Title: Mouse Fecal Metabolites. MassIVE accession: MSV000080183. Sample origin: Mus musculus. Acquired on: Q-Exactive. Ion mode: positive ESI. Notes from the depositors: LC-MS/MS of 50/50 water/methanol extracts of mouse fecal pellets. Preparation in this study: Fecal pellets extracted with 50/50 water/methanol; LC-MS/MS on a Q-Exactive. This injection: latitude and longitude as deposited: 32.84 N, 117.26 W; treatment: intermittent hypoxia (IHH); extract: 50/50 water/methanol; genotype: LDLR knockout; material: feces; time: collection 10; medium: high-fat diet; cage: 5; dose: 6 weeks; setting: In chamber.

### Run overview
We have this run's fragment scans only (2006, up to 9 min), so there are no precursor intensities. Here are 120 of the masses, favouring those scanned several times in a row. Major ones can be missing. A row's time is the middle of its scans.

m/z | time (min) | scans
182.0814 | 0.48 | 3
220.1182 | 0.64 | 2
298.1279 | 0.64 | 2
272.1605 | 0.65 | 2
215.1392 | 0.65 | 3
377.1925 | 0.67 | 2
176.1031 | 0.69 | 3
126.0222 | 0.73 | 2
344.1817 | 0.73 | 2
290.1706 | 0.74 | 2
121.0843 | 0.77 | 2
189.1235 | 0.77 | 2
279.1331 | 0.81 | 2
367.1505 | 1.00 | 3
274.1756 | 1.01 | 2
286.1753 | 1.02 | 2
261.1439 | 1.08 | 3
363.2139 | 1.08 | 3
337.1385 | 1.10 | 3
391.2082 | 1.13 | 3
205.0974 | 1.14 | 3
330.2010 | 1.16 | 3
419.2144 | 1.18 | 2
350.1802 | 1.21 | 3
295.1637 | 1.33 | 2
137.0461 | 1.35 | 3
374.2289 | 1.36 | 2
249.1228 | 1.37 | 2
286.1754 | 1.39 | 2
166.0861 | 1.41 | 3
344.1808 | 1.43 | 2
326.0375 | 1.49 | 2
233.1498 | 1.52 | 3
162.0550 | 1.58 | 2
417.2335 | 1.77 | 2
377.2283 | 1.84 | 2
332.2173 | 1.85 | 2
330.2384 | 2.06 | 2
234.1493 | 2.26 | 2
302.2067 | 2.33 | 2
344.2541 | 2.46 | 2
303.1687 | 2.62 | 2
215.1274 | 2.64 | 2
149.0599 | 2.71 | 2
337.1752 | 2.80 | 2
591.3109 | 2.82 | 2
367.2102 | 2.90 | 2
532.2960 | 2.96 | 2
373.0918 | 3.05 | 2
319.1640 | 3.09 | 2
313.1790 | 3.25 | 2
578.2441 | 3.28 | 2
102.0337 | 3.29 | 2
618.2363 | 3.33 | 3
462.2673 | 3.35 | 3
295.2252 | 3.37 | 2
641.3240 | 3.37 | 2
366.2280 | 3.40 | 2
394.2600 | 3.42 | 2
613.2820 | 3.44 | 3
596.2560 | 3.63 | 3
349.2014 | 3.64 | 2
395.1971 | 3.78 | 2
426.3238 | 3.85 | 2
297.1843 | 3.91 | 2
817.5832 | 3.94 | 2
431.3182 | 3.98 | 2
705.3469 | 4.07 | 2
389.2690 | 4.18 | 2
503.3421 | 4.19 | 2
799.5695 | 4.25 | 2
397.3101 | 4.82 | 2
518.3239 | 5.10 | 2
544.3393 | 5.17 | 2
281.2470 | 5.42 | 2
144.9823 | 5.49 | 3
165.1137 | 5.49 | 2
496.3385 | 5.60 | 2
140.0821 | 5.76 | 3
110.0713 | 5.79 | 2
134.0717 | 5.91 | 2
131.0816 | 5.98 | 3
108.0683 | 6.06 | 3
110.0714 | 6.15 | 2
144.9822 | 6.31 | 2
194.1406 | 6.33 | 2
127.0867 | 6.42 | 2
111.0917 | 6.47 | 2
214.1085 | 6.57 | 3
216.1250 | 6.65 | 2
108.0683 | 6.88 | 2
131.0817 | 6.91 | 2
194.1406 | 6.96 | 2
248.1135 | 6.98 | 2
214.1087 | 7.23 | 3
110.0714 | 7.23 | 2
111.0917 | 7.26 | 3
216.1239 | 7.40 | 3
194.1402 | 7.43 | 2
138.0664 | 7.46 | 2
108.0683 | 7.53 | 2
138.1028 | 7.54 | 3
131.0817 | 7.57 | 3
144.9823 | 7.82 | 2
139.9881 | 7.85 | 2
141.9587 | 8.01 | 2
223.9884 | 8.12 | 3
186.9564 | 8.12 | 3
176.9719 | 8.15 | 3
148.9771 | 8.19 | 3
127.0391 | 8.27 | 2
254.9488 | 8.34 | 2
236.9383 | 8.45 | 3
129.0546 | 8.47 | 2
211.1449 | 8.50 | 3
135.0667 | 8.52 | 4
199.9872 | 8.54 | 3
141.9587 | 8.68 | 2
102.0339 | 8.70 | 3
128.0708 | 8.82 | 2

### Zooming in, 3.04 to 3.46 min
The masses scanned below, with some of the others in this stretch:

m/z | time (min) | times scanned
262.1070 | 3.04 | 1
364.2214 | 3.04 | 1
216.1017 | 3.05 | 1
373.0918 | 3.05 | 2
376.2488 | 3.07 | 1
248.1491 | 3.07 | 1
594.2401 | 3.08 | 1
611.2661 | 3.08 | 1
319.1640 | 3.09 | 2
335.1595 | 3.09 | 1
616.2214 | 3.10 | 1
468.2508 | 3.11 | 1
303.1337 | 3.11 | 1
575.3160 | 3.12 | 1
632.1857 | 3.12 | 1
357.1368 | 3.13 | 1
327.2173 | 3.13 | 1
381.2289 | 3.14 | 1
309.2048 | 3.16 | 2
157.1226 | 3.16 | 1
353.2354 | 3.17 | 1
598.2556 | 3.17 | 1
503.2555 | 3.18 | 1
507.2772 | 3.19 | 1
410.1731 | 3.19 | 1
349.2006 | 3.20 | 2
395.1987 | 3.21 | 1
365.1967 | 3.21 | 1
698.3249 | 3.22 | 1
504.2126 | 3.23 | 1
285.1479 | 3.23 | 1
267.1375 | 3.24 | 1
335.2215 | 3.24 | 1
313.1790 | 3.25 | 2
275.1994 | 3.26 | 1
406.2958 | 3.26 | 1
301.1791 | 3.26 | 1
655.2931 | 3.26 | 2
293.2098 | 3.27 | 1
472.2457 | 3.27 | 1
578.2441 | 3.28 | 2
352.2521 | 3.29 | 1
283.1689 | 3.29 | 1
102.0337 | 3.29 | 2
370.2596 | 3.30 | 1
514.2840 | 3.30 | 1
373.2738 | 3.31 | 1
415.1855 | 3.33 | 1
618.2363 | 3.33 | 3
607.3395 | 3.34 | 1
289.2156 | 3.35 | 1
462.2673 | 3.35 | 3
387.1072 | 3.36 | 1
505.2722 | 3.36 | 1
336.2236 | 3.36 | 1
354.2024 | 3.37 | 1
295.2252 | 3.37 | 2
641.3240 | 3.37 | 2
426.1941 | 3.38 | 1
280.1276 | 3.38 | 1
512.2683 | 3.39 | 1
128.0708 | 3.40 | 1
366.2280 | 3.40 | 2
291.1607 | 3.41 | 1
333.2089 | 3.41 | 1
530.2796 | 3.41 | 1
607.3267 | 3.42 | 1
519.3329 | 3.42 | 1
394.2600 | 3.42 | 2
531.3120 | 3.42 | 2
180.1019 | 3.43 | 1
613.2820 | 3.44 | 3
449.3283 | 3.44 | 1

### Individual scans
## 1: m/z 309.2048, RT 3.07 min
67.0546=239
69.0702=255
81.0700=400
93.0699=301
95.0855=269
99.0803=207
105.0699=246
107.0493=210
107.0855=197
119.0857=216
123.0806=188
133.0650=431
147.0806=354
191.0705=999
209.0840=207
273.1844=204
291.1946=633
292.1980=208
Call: Tentative composition C18H29O4+. (p = 0.70).
Peaks:
  67.0546 C5H7+
  69.0702 C5H9+
  81.0700 C6H9+
  93.0699 C7H9+
  95.0855 C7H11+
  99.0803 C6H11O+
  105.0699 C8H9+
  107.0493 C7H7O+
  107.0855 C8H11+
  119.0857 C9H11+
  123.0806 C8H11O+
  133.0650 C9H9O+
  147.0806 C10H11O+
  273.1844 C18H25O2+
  291.1946 C18H27O3+

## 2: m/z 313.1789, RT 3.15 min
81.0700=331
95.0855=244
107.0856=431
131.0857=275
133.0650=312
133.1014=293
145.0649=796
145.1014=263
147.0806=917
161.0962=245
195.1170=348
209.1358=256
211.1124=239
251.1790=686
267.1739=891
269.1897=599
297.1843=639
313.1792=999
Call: Tentative composition C20H25O3+. (p = 0.78).
Peaks:
  81.0700 C6H9+
  95.0855 C7H11+
  107.0856 C8H11+
  131.0857 C10H11+
  133.0650 C9H9O+
  133.1014 C10H13+
  145.0649 C10H9O+
  145.1014 C11H13+
  147.0806 C10H11O+
  161.0962 C11H13O+
  195.1170 C15H15+
  211.1124 C15H15O+
  251.1790 C19H23+
  267.1739 C19H23O+
  269.1897 C19H25O+
  313.1792 precursor

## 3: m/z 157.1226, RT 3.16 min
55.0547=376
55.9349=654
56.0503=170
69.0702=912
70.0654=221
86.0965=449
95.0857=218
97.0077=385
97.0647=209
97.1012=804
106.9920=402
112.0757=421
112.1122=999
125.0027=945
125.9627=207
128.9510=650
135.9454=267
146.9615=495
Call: Neutral losses: C2H4O2 to 97.1012. Fragments with one fitting formula: 112.1122 C7H14N+, 97.1012 C7H13+, 95.0857 C7H11+, 86.0965 C5H12N+, 69.0702 C5H9+, 55.0547 C4H7+.

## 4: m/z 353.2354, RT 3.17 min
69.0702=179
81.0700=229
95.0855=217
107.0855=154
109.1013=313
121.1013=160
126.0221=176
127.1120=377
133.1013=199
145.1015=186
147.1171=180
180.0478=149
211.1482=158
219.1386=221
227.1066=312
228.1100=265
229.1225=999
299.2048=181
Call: Neutral losses: 3 H2O to 299.2048. Fragments with one fitting formula: 147.1171 C11H15+, 145.1015 C11H13+, 133.1013 C10H13+, 121.1013 C9H13+, 109.1013 C8H13+, 107.0855 C8H11+, 95.0855 C7H11+, 81.0700 C6H9+, 69.0702 C5H9+.

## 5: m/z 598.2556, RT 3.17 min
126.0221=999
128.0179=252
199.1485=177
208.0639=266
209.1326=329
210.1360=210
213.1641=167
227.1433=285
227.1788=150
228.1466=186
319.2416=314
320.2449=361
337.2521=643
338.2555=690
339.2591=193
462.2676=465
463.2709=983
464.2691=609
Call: Unassigned.

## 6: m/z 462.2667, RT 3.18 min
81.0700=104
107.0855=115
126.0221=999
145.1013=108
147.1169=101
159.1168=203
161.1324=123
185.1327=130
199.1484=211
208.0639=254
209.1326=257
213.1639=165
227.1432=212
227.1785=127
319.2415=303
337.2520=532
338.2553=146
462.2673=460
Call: Tentative composition C26H40NO4S+. (p = 0.64).
Peaks:
  81.0700 C6H9+
  107.0855 C8H11+
  126.0221 C2H8NO3S+
  145.1013 C11H13+
  147.1169 C11H15+
  159.1168 C12H15+
  161.1324 C12H17+
  185.1327 C14H17+
  199.1484 C15H19+
  208.0639 C7H14NO4S+
  209.1326 C16H17+
  213.1639 C16H21+
  227.1432 C16H19O+
  227.1785 C17H23+
  319.2415 C24H31+
  337.2520 C24H33O+
  462.2673 precursor

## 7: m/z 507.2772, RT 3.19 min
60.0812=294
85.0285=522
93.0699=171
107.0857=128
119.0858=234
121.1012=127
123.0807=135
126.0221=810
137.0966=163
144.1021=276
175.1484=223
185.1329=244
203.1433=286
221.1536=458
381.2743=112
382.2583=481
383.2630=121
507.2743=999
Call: C23H43N2O8S+; most likely C23H42N2O8S as [M+H]+. No structure assigned. (p = 0.78).
Peaks:
  60.0812 C3H10N+
  85.0285 C4H5O2+
  93.0699 C7H9+
  107.0857 C8H11+
  119.0858 C9H11+
  121.1012 C9H13+
  123.0807 C8H11O+
  126.0221 C2H8NO3S+
  137.0966 C9H13O+
  144.1021 C7H14NO2+
  175.1484 C13H19+
  185.1329 C14H17+
  203.1433 C14H19O+
  221.1536 C14H21O2+
  381.2743 C21H37N2O4+
  382.2583 C21H36NO5+
  507.2743 precursor
Structure candidates for C23H42N2O8S [M+H]+, most likely first:
  C[N+](C)(C)CC(CC(=O)[O-])OC(=O)CCCCCCCC=CCCCC(=O)NCCS(=O)(=O)O (in silico): 0.11
  other: 0.89

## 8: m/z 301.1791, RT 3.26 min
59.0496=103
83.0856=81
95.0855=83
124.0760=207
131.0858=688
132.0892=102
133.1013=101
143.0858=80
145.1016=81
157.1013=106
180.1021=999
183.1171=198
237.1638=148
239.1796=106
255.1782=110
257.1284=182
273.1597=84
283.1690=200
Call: Composition C19H25O3+; not identified further. (p = 0.97).
Peaks:
  59.0496 C3H7O+
  83.0856 C6H11+
  95.0855 C7H11+
  131.0858 C10H11+
  133.1013 C10H13+
  143.0858 C11H11+
  145.1016 C11H13+
  157.1013 C12H13+
  183.1171 C14H15+
  237.1638 C18H21+
  239.1796 C18H23+
  283.1690 C19H23O2+

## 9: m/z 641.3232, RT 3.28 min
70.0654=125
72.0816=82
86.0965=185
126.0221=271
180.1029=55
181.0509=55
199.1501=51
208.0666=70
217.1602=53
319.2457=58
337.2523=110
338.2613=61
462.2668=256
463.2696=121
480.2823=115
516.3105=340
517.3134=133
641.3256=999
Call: Fragments with one fitting formula: 86.0965 C5H12N+, 72.0816 C4H10N+, 70.0654 C4H8N+.

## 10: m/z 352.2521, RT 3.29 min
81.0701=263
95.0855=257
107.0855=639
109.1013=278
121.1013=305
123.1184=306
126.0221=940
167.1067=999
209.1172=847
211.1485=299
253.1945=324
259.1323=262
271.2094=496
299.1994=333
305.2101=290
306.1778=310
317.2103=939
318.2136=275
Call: Fragments with one fitting formula: 121.1013 C9H13+, 109.1013 C8H13+, 107.0855 C8H11+, 95.0855 C7H11+, 81.0701 C6H9+.

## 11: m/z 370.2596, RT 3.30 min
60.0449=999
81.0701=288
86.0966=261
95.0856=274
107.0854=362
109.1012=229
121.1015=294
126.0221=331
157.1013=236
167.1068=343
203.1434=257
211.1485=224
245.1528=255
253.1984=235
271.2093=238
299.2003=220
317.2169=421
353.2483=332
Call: Composition C20H36NO5+; not identified further. A better scan would help confirm this. (p = 0.96).
Peaks:
  81.0701 C6H9+
  95.0856 C7H11+
  107.0854 C8H11+
  109.1012 C8H13+
  121.1015 C9H13+
  157.1013 C12H13+
  167.1068 C10H15O2+
  203.1434 C14H19O+
  299.2003 C20H27O2+

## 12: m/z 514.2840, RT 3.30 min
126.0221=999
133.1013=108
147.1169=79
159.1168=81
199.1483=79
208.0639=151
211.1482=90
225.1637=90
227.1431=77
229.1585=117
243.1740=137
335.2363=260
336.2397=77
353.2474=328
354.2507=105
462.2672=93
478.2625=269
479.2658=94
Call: C26H44NO7S+; most likely C26H43NO7S as [M+H]+. No structure assigned. (p = 0.90).
Peaks:
  126.0221 C2H8NO3S+
  133.1013 C10H13+
  147.1169 C11H15+
  159.1168 C12H15+
  199.1483 C15H19+
  208.0639 C7H14NO4S+
  211.1482 C16H19+
  225.1637 C17H21+
  227.1431 C16H19O+
  229.1585 C16H21O+
  243.1740 C17H23O+
  335.2363 C24H31O+
  353.2474 C24H33O2+
  478.2625 C26H40NO5S+
Structure candidates for C26H43NO7S [M+H]+, most likely first:
  7-oxo-taurodeoxycholate, CC(CCC(=O)NCCS(=O)(=O)O)C1CCC2C3C(=O)CC4CC(O)CCC4(C)C3CC(O)C12C: 0.07
  CC(CCC(=O)NCCS(=O)(=O)O)C1CCC2C3C(=O)C(O)C4CC(O)CCC4(C)C3CCC12C (in silico): 0.06
  other: 0.87

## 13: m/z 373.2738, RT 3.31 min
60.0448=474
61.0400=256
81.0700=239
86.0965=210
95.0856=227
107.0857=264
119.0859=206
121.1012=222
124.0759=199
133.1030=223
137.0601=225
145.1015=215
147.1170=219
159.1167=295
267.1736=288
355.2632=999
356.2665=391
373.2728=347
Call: Neutral losses: H2O to 355.2632. Fragments with one fitting formula: 159.1167 C12H15+, 147.1170 C11H15+, 145.1015 C11H13+, 121.1012 C9H13+, 119.0859 C9H11+, 107.0857 C8H11+, 95.0856 C7H11+, 86.0965 C5H12N+, 81.0700 C6H9+, 60.0448 C2H6NO+.

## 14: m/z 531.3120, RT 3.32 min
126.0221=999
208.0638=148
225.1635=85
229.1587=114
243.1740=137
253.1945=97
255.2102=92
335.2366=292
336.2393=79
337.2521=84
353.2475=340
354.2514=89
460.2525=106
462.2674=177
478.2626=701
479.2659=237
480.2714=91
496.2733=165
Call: Tentative composition C26H47N2O7S+. (p = 0.67).
Peaks:
  126.0221 C2H8NO3S+
  208.0638 C7H14NO4S+
  225.1635 C17H21+
  229.1587 C16H21O+
  243.1740 C17H23O+
  253.1945 C19H25+
  255.2102 C19H27+
  460.2525 C26H38NO4S+
  478.2626 C26H40NO5S+
  496.2733 C26H42NO6S+
Structure candidates for C26H43NO7S [M+NH4]+, most likely first:
  CC(CCC(=O)NCCS(=O)(=O)O)C1CCC2C3C(=O)C(O)C4CC(O)CCC4(C)C3CCC12C (in silico): 0.14
  other: 0.86

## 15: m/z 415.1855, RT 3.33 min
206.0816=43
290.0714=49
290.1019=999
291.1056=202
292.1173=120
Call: Tentative composition C22H27N2O6+. (p = 0.50).
Peaks:
  206.0816 C11H12NO3+
  290.1019 C15H16NO5+
  292.1173 C15H18NO5+

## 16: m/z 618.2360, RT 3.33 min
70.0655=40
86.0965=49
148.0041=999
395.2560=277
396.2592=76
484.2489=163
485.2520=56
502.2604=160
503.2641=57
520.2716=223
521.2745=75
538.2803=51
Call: [M+Na]+ of C26H45NO10S2; a weak lead is 3-Sulfocholyltaurine, CC(CCC(=O)NCCS(=O)(=O)O)C1CCC2C3C(O)CC4CC(OS(=O)(=O)O)CCC4(C)C3CC(O)C12C or something close to it. (p = 0.52).
Peaks:
  70.0655 C4H8N+
  86.0965 C5H12N+
  520.2716 C26H43NNaO6S+
  538.2803 C26H45NNaO7S+
Structure candidates for C26H45NO10S2 [M+Na]+, most likely first:
  3-Sulfocholyltaurine, CC(CCC(=O)NCCS(=O)(=O)O)C1CCC2C3C(O)CC4CC(OS(=O)(=O)O)CCC4(C)C3CC(O)C12C: 0.14
  CC(CCC(=O)NCCS(=O)(=O)O)C1CCC2C3C(OS(=O)(=O)O)CC4CC(O)CCC4(C)C3CC(O)C12C: 0.09
  CC(CCC(=O)NCCS(=O)(=O)O)C1CCC2C3C(OS(=O)(=O)O)C(O)C4CC(O)CCC4(C)C3CCC12C: 0.07
  other: 0.70

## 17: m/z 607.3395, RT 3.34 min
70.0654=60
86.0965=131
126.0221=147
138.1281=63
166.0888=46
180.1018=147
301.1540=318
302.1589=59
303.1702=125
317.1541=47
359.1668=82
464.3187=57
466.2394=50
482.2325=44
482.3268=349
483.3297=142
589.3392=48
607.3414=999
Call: Fragments with one fitting formula: 138.1281 C9H16N+, 86.0965 C5H12N+, 70.0654 C4H8N+.

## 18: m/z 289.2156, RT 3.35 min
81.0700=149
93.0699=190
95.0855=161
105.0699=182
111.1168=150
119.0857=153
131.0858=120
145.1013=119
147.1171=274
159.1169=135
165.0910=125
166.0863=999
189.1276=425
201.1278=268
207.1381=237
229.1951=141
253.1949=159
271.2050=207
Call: Composition C19H29O2+; not identified further. A better scan would help confirm this. (p = 0.91).
Peaks:
  81.0700 C6H9+
  93.0699 C7H9+
  95.0855 C7H11+
  105.0699 C8H9+
  111.1168 C8H15+
  119.0857 C9H11+
  131.0858 C10H11+
  145.1013 C11H13+
  147.1171 C11H15+
  159.1169 C12H15+
  165.0910 C10H13O2+
  189.1276 C13H17O+
  201.1278 C14H17O+
  207.1381 C13H19O2+
  229.1951 C17H25+
  253.1949 C19H25+
  271.2050 C19H27O+

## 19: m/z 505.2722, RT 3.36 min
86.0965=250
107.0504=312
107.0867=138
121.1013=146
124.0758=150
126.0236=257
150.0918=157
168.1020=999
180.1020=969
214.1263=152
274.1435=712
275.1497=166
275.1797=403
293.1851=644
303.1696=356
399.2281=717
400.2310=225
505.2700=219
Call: Tentative composition C30H37N2O5+. A better scan would help confirm this. (p = 0.71).
Peaks:
  86.0965 C5H12N+
  107.0504 C7H7O+
  107.0867 C8H11+
  121.1013 C9H13+
  124.0758 C7H10NO+
  150.0918 C9H12NO+
  168.1020 C9H14NO2+
  180.1020 C10H14NO2+
  274.1435 C16H20NO3+
  275.1797 C21H23+
  293.1851 C16H25N2O3+
  303.1696 C17H23N2O3+
  399.2281 C23H31N2O4+
  505.2700 precursor

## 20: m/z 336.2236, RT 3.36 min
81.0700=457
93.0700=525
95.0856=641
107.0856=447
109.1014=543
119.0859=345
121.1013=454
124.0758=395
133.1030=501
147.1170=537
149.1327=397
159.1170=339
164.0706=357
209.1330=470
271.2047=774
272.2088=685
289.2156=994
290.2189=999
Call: Tentative composition C20H31O4+. The selected precursor is its M+1 isotope peak. (p = 0.90)

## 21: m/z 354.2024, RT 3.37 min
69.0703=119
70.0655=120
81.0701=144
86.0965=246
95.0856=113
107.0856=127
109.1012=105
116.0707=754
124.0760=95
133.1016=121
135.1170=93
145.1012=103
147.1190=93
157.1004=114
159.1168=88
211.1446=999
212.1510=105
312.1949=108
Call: C17H28N3O5+; most likely C17H27N3O5 as [M+H]+. No structure assigned. (p = 0.71).
Peaks:
  69.0703 C5H9+
  70.0655 C4H8N+
  81.0701 C6H9+
  86.0965 C5H12N+
  95.0856 C7H11+
  107.0856 C8H11+
  109.1012 C8H13+
  116.0707 C5H10NO2+
  124.0760 C7H10NO+
  133.1016 C10H13+
  135.1170 C10H15+
  145.1012 C11H13+
  157.1004 C12H13+
  159.1168 C12H15+
  211.1446 C11H19N2O2+

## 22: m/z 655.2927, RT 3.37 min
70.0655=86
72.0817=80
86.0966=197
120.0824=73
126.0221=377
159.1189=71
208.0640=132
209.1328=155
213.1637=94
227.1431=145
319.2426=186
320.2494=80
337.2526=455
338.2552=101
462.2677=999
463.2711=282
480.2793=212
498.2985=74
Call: C28H51N2O11S2+; most likely C28H47NO11S2 as [M+NH4]+. No structure assigned. (p = 0.75).
Peaks:
  70.0655 C4H8N+
  72.0817 C4H10N+
  86.0966 C5H12N+
  126.0221 C2H8NO3S+
  208.0640 C7H14NO4S+
  213.1637 C16H21+
  227.1431 C16H19O+

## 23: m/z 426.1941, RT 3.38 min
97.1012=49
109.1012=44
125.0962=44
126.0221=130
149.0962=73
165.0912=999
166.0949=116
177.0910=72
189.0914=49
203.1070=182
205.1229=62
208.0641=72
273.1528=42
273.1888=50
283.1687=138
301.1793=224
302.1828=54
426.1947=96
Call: C21H32NO6S+; most likely C21H31NO6S as [M+H]+. No structure assigned. (p = 0.83).
Peaks:
  97.1012 C7H13+
  109.1012 C8H13+
  125.0962 C8H13O+
  126.0221 C2H8NO3S+
  149.0962 C10H13O+
  165.0912 C10H13O2+
  177.0910 C11H13O2+
  189.0914 C12H13O2+
  203.1070 C13H15O2+
  205.1229 C13H17O2+
  208.0641 C7H14NO4S+
  273.1528 C14H25O3S+
  273.1888 C15H29O2S+
  283.1687 C19H23O2+
  301.1793 C19H25O3+
  426.1947 precursor

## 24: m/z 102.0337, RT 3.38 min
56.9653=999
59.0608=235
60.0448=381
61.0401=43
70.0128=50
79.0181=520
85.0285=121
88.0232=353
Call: Not annotated.

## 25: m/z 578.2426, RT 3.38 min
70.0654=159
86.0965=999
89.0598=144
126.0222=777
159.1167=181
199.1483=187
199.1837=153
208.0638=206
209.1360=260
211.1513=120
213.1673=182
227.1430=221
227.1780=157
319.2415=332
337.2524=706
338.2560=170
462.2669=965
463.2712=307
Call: [M+H-H2O]+ of C26H45NO10S2; a weak lead is 3-Sulfocholyltaurine, CC(CCC(=O)NCCS(=O)(=O)O)C1CCC2C3C(O)CC4CC(OS(=O)(=O)O)CCC4(C)C3CC(O)C12C or something close to it. (p = 0.52).
Peaks:
  70.0654 C4H8N+
  86.0965 C5H12N+
  89.0598 C4H9O2+
  126.0222 C2H8NO3S+
  159.1167 C12H15+
  199.1483 C15H19+
  208.0638 C7H14NO4S+
  209.1360 C13H21S+
  211.1513 C13H23S+
  213.1673 C13H25S+
  227.1430 C16H19O+
  227.1780 C17H23+
  319.2415 C24H31+
  337.2524 C24H33O+
  462.2669 C22H40NO9+
Structure candidates, most likely first:
  3-Sulfocholyltaurine, CC(CCC(=O)NCCS(=O)(=O)O)C1CCC2C3C(O)CC4CC(OS(=O)(=O)O)CCC4(C)C3CC(O)C12C as [M+H-H2O]+: 0.20
  CC(CCC(=O)NCCS(=O)(=O)O)C1CCC2C3C(OS(=O)(=O)O)CC4CC(O)CCC4(C)C3CC(O)C12C as [M+H-H2O]+: 0.07
  CC(CCC(=O)NCCS(=O)(=O)O)C1CCC2C3C(O)C=C4CC(OS(=O)(=O)O)CCC4(C)C3CCC12C as [M+H]+: 0.06
  other: 0.67

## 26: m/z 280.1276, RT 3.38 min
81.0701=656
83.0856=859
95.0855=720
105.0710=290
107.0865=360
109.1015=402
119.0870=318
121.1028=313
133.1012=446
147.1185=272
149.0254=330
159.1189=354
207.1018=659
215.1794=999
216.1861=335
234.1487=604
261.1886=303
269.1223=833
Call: Fragments with one fitting formula: 109.1015 C8H13+, 95.0855 C7H11+, 83.0856 C6H11+, 81.0701 C6H9+.

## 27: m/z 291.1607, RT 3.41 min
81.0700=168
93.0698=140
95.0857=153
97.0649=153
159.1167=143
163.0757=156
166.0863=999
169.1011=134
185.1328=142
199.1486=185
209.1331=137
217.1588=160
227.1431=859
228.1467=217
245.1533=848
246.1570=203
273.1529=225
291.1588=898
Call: C17H23O4+; most likely C17H22O4 as [M+H]+. No structure assigned. (p = 0.71).
Peaks:
  81.0700 C6H9+
  93.0698 C7H9+
  95.0857 C7H11+
  97.0649 C6H9O+
  159.1167 C12H15+
  163.0757 C10H11O2+
  169.1011 C13H13+
  185.1328 C14H17+
  199.1486 C15H19+
  209.1331 C16H17+
  217.1588 C15H21O+
  227.1431 C16H19O+
  245.1533 C16H21O2+
  291.1588 precursor

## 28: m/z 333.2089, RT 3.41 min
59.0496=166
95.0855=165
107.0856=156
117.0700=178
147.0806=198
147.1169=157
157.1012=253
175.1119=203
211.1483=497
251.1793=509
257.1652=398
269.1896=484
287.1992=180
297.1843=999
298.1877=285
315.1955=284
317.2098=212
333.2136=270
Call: Fragments with one fitting formula: 157.1012 C12H13+, 147.1169 C11H15+, 117.0700 C9H9+, 107.0856 C8H11+, 95.0855 C7H11+, 59.0496 C3H7O+.

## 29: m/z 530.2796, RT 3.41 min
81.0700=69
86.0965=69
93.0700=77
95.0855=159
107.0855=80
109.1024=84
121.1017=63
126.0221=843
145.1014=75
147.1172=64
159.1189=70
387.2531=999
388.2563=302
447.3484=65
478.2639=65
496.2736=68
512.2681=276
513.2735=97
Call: Tentative composition C26H44NO8S+. (p = 0.88).
Peaks:
  81.0700 C6H9+
  86.0965 C5H12N+
  93.0700 C7H9+
  95.0855 C7H11+
  107.0855 C8H11+
  109.1024 C8H13+
  121.1017 C9H13+
  126.0221 C2H8NO3S+
  145.1014 C11H13+
  147.1172 C11H15+
  387.2531 C24H35O4+
  512.2681 C26H42NO7S+

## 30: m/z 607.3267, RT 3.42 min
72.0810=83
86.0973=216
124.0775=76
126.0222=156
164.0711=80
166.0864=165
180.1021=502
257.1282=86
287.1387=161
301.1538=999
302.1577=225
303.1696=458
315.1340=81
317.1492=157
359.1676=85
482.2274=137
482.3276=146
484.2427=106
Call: Fragments with one fitting formula: 86.0973 C5H12N+, 72.0810 C4H10N+.

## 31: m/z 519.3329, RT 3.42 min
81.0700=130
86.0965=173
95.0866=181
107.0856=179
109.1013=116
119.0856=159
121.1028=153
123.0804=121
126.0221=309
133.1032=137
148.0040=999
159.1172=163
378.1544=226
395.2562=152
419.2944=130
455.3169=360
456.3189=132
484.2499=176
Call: Neutral losses: CH2O2 + H2O to 455.3169. Fragments with one fitting formula: 159.1172 C12H15+, 119.0856 C9H11+, 109.1013 C8H13+, 107.0856 C8H11+, 95.0866 C7H11+, 86.0965 C5H12N+, 81.0700 C6H9+.

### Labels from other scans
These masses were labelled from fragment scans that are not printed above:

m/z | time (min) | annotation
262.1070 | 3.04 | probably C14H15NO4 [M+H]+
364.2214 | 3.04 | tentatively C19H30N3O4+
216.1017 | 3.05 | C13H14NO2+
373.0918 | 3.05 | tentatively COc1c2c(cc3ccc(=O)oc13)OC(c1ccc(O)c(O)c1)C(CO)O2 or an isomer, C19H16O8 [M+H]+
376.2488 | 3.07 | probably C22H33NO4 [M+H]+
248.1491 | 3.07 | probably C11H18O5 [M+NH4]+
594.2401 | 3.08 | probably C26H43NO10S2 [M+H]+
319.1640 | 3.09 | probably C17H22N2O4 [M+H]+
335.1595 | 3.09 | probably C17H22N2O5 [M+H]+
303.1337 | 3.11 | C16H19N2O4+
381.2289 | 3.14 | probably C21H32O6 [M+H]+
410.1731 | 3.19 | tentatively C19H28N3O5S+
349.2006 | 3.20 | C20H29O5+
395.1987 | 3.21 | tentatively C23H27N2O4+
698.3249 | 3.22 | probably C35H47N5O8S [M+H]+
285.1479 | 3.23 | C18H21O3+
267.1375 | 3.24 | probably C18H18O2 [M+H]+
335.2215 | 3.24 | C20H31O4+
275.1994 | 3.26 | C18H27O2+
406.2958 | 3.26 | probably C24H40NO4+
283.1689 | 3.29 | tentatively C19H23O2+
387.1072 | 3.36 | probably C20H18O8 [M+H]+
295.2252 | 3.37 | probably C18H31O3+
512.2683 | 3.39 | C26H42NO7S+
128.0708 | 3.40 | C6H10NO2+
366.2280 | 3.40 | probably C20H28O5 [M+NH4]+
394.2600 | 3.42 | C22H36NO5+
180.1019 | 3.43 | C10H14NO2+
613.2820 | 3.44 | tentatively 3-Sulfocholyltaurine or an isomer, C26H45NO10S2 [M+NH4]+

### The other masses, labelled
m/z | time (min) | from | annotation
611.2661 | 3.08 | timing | probably [M+NH4]+ of the molecule that gives 594.2401 (C26H43NO10S2)
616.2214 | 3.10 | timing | probably [M+Na]+ of the molecule that gives 594.2401 (C26H43NO10S2)
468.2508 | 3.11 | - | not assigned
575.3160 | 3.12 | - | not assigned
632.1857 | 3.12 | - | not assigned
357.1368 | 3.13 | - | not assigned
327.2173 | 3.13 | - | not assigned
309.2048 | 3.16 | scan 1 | tentatively C18H29O4+
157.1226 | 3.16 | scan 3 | not assigned
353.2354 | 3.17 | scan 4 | not assigned
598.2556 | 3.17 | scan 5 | not assigned
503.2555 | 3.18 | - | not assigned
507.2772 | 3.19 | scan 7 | probably C23H42N2O8S [M+H]+
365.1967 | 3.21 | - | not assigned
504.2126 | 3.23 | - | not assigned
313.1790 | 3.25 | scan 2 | tentatively C20H25O3+
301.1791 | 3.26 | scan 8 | C19H25O3+
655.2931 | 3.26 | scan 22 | probably C28H47NO11S2 [M+NH4]+
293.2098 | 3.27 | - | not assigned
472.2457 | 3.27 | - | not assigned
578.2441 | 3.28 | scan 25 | tentatively 3-Sulfocholyltaurine or an isomer, C26H45NO10S2 [M+H-H2O]+
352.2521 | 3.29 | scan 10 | not assigned
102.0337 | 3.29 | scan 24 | not assigned
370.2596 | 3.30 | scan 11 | probably C20H36NO5+
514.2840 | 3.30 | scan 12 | probably C26H43NO7S [M+H]+
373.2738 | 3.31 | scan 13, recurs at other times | not assigned (perhaps background, or a peak's tail)
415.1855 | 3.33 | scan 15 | tentatively C22H27N2O6+
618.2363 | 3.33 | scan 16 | tentatively 3-Sulfocholyltaurine or an isomer, C26H45NO10S2 [M+Na]+
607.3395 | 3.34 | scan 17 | not assigned
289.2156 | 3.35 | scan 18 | probably C19H29O2+
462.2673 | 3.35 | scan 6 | tentatively C26H40NO4S+
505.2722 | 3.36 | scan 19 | tentatively C30H37N2O5+
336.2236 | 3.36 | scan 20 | perhaps an isotope peak of C20H31O4+
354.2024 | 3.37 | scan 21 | probably C17H27N3O5 [M+H]+
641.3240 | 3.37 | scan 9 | not assigned
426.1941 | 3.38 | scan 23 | probably C21H31NO6S [M+H]+
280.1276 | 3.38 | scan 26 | not assigned
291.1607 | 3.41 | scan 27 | probably C17H22O4 [M+H]+
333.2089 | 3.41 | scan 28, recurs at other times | not assigned (perhaps background, or a peak's tail)
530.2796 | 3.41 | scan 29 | tentatively C26H44NO8S+
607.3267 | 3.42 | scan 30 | not assigned
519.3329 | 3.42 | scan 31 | not assigned
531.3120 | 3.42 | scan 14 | tentatively C26H47N2O7S+
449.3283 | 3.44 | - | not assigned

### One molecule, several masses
- At 3.08 min, 3 masses probably come from one molecule, C26H43NO10S2: 594.2401 [M+H]+, 616.2214 [M+Na]+ and 611.2661 [M+NH4]+.